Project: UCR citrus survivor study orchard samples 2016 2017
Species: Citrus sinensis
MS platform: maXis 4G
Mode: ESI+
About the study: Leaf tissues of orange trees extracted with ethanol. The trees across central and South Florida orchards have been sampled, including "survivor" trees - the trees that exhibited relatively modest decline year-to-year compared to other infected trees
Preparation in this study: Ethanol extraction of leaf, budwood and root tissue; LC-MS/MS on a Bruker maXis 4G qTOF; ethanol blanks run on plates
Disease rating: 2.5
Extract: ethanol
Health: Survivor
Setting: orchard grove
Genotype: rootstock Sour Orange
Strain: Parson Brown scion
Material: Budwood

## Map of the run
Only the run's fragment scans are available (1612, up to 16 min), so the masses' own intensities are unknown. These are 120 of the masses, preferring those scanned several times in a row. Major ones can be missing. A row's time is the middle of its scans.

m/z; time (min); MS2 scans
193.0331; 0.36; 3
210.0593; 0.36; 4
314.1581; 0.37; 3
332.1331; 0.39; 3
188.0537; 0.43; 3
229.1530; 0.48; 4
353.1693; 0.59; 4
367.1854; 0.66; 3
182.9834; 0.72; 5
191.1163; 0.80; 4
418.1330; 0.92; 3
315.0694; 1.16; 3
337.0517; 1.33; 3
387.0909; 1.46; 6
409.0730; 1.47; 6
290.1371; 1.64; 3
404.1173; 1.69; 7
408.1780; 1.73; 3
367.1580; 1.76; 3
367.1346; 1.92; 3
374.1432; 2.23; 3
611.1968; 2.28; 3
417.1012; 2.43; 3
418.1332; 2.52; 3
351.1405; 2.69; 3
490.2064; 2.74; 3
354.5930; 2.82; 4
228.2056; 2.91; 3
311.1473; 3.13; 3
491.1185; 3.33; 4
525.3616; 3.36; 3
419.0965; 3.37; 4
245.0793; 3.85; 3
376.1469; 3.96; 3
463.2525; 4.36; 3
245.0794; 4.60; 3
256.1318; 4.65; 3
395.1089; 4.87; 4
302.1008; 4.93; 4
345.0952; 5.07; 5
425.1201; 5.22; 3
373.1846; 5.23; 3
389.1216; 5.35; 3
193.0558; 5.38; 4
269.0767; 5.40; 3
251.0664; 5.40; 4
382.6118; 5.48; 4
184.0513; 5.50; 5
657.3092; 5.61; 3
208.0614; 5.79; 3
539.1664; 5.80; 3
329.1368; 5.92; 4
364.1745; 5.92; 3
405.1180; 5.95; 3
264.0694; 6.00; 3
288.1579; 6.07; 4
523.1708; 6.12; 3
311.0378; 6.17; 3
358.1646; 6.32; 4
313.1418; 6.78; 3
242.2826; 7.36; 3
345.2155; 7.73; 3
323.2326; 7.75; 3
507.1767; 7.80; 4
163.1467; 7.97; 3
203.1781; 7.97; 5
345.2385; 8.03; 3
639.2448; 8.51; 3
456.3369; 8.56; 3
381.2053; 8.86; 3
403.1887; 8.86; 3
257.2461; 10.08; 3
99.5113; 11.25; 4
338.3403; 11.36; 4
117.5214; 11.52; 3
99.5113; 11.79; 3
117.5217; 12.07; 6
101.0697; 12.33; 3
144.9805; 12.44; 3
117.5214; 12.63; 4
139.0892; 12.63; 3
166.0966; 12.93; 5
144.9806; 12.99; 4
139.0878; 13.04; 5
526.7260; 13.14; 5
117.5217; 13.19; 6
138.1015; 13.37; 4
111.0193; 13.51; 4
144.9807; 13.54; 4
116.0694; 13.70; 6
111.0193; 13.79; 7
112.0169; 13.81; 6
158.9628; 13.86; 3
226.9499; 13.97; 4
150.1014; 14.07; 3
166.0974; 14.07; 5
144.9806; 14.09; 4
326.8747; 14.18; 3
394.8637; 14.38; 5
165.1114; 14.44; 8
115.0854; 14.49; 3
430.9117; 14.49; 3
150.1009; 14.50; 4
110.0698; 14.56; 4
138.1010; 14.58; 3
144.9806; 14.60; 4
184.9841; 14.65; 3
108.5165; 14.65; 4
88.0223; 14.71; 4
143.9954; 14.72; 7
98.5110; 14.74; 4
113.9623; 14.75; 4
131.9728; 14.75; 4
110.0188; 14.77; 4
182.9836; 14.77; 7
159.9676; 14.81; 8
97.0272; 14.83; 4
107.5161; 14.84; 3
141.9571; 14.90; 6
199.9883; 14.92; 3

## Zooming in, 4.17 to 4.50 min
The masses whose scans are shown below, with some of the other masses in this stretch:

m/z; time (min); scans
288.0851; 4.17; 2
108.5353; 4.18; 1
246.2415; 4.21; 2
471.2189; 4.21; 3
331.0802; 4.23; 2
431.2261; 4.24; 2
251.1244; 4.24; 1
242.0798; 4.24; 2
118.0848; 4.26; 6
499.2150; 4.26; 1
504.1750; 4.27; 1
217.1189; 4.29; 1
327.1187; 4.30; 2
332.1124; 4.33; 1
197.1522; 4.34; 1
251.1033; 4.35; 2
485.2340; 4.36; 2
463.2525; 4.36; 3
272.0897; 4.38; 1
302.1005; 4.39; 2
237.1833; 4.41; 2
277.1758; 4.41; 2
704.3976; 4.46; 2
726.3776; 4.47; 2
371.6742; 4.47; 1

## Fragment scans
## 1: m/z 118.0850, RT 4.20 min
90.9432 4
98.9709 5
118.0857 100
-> The ion is C5H12NO2+. A better scan would help confirm this.

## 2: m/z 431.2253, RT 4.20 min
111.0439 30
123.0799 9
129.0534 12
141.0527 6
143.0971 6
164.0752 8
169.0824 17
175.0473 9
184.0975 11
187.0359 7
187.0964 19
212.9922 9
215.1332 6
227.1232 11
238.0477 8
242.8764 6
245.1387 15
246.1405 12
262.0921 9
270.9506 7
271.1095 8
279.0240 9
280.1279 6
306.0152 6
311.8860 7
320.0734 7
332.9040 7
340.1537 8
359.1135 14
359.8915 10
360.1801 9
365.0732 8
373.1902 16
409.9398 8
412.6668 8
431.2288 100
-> Formula: undetermined. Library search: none.

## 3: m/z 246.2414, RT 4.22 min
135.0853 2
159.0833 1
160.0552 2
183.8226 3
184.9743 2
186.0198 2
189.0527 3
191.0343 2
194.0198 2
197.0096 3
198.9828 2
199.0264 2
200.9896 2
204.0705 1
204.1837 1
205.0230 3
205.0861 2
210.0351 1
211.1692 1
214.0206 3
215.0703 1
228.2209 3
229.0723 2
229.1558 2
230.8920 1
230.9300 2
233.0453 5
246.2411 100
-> Tentative composition C14H32NO2+.

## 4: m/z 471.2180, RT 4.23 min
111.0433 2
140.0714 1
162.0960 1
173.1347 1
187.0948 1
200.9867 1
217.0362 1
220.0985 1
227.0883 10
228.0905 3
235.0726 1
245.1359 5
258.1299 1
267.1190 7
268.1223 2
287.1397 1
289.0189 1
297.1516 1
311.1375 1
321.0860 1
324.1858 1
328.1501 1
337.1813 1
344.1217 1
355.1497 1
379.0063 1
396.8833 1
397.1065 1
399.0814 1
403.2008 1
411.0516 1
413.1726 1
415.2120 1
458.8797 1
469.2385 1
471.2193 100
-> Ion C21H36NaO10+, likely [M+Na]+ of C21H36O10; structure open. A better scan would help confirm this. (p = 0.92).
Peak formulas, by exact mass: 111.0433 = C6H7O2+; 187.0948 = C9H15O4+; 297.1516 = C12H25O8+; 337.1813 = C15H29O8+; 413.1726 = C18H30NaO9+; 471.2193 = C21H36NaO10+ (precursor)

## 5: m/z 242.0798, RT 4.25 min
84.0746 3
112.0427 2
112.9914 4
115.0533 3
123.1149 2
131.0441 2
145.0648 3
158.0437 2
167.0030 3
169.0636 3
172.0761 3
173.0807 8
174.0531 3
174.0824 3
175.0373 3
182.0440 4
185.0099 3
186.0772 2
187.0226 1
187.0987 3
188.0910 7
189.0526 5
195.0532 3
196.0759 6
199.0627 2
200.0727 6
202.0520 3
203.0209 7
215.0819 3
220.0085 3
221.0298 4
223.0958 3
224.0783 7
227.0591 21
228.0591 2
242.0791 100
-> Tentative composition C14H12NO3+.

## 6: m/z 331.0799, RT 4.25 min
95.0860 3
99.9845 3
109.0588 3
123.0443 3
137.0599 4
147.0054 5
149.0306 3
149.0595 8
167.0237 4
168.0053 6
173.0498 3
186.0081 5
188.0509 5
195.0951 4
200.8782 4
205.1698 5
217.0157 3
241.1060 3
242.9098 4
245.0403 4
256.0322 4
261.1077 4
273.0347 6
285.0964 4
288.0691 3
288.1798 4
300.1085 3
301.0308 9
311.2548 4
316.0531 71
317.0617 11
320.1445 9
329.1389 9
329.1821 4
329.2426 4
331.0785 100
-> Tentative composition C17H15O7+. (p = 0.86). Class: Flavonoids.
Peak formulas, by exact mass: 123.0443 = C7H7O2+; 137.0599 = C8H9O2+; 149.0595 = C9H9O2+; 245.0403 = C13H9O5+; 273.0347 = C14H9O6+; 301.0308 = C15H9O7+; 317.0617 = C16H13O7+; 331.0785 = C17H15O7+ (precursor)

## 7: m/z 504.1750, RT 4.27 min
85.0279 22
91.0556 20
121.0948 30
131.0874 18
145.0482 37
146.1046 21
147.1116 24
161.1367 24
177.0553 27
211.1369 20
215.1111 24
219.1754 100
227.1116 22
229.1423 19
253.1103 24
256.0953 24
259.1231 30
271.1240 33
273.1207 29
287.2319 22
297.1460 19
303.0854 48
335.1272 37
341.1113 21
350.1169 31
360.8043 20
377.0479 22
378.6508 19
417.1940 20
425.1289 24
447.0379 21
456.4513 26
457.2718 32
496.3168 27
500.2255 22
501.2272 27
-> Low-mass fragments fit 121.0948 C4H13N2O2+, 85.0279 C4H5O2+. Formula: undetermined. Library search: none.

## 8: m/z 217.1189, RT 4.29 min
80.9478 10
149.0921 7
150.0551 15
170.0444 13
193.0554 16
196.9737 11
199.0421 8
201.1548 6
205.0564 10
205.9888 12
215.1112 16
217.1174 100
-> The ion is C12H18NaO2+. This ion alone may not settle the call.

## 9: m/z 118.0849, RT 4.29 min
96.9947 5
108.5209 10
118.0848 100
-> Tentative composition C5H12NO2+. A better scan would help confirm this.

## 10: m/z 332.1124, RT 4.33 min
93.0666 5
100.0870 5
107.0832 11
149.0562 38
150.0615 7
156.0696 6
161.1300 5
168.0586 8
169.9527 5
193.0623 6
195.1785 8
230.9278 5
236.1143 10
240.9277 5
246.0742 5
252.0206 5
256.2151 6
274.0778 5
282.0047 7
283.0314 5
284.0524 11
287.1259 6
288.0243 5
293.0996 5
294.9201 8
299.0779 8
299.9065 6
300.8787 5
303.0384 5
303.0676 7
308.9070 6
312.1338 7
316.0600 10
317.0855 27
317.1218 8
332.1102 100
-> The ion is C17H18NO6+. A better scan would help confirm this.

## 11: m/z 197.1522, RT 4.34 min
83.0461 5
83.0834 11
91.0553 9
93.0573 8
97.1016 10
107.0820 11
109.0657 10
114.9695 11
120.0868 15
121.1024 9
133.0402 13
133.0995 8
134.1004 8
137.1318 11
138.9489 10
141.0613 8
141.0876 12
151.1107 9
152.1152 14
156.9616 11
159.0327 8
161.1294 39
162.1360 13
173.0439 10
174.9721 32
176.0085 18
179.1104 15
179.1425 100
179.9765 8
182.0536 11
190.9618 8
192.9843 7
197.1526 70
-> Ion C12H21O2+, likely [M+H]+ of C12H20O2; structure open.

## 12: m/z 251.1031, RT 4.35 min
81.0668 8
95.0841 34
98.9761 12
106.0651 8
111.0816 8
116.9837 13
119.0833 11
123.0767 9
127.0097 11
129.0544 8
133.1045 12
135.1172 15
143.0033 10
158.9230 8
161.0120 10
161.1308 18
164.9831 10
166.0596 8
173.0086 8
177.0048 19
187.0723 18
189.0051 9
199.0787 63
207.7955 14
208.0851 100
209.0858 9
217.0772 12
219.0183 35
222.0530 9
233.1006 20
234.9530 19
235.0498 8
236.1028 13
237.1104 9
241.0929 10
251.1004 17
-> Low-mass fragments fit 106.0651 C7H8N+. Formula: undetermined. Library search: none.

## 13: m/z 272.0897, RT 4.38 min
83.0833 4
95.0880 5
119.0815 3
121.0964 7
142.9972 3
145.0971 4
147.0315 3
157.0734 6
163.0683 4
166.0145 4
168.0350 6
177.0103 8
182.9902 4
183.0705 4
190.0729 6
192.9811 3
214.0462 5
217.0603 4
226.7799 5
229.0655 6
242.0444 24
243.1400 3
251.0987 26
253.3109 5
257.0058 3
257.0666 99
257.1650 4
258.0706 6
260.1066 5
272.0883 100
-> Tentative composition C15H14NO4+. A better scan would help confirm this. (p = 0.82).
Peak formulas, by exact mass: 214.0462 = C12H8NO3+; 242.0444 = C13H8NO4+; 272.0883 = C15H14NO4+ (precursor)

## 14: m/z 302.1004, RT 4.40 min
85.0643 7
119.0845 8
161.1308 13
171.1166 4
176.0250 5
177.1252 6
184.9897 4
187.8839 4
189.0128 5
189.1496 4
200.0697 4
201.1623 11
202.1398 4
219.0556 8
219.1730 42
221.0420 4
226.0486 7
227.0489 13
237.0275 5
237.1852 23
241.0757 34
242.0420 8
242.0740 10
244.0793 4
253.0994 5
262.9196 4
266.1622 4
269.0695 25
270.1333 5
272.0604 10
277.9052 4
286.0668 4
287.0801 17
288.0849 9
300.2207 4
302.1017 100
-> Tentative composition C16H16NO5+. A better scan would help confirm this.

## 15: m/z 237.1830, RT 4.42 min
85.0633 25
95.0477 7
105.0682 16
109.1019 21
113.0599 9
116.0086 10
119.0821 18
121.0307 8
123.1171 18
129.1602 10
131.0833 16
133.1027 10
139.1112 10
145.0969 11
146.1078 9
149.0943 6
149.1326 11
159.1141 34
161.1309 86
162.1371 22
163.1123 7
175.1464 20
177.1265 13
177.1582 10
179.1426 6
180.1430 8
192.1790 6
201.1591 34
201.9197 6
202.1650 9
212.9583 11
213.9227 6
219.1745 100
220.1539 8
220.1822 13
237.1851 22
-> The ion is C15H25O2+. (p = 1.00).
Peak formulas, by exact mass: 85.0633 = C5H9O+; 95.0477 = C6H7O+; 105.0682 = C8H9+; 113.0599 = C6H9O2+; 123.1171 = C9H15+; 139.1112 = C9H15O+; 149.0943 = C10H13O+; 149.1326 = C11H17+; 161.1309 = C12H17+; 175.1464 = C13H19+; 177.1265 = C12H17O+; 179.1426 = C12H19O+; 219.1745 = C15H23O+; 237.1851 = C15H25O2+ (precursor)

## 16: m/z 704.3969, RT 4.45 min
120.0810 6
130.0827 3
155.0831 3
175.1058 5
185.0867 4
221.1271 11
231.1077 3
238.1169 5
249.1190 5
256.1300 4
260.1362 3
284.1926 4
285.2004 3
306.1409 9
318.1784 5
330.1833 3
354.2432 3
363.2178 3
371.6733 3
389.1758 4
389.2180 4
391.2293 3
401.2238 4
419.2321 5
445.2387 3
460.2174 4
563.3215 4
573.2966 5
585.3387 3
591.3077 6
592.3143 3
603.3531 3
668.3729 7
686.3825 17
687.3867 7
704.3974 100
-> Ion C34H54N7O9+, likely [M+H]+ of C34H53N7O9; structure open. (p = 0.84). Class: Carboxylic acids and derivatives.
Peak formulas, by exact mass: 120.0810 = C8H10N+; 155.0831 = C12H11+; 175.1058 = C7H15N2O3+; 221.1271 = C12H17N2O2+; 231.1077 = C8H15N4O4+; 238.1169 = C11H16N3O3+; 260.1362 = C14H18N3O2+; 285.2004 = C12H25N6O2+; 318.1784 = C17H24N3O3+; 460.2174 = C22H30N5O6+; 668.3729 = C34H50N7O7+; 686.3825 = C34H52N7O8+; 704.3974 = C34H54N7O9+ (precursor)

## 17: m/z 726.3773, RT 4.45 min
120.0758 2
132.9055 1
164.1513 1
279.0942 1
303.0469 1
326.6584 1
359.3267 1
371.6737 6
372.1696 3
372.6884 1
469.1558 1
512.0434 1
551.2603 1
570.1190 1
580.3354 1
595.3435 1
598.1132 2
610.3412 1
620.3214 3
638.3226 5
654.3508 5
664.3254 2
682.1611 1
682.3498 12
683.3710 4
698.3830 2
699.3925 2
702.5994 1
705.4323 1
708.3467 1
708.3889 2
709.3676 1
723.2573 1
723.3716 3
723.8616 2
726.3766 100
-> Comes out with scan 16, and the two masses fit one molecule, C34H53N7O9, as [M+H]+ there and [M+Na]+ here. So this ion is probably C34H53N7NaO9+.

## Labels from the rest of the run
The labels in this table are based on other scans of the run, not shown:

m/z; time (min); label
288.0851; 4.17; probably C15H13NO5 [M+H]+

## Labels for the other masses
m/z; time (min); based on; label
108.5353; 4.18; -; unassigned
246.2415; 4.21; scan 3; tentatively C14H32NO2+
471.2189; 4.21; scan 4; probably C21H36O10 [M+Na]+
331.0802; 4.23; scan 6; tentatively C17H15O7+
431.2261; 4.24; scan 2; unassigned
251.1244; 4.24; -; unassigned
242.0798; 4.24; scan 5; tentatively C14H12NO3+
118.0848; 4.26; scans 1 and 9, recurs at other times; probably C5H12NO2+ (perhaps background, or a peak's tail)
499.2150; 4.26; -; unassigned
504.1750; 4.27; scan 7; unassigned
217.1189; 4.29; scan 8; probably C12H18NaO2+
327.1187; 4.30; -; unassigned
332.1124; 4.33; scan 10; probably C17H18NO6+
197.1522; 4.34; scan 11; probably C12H20O2 [M+H]+
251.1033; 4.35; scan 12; unassigned
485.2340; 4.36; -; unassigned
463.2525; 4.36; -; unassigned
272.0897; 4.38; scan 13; tentatively C15H14NO4+
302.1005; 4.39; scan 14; tentatively C16H16NO5+
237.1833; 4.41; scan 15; C15H25O2+
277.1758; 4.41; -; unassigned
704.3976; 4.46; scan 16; probably C34H53N7O9 [M+H]+
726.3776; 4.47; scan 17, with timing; probably [M+Na]+ of the molecule that gives 704.3976 (C34H53N7O9)
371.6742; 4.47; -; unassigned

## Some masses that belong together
- At 4.46 min, 2 masses probably come from one molecule, C34H53N7O9: 704.3976 [M+H]+ and 726.3776 [M+Na]+.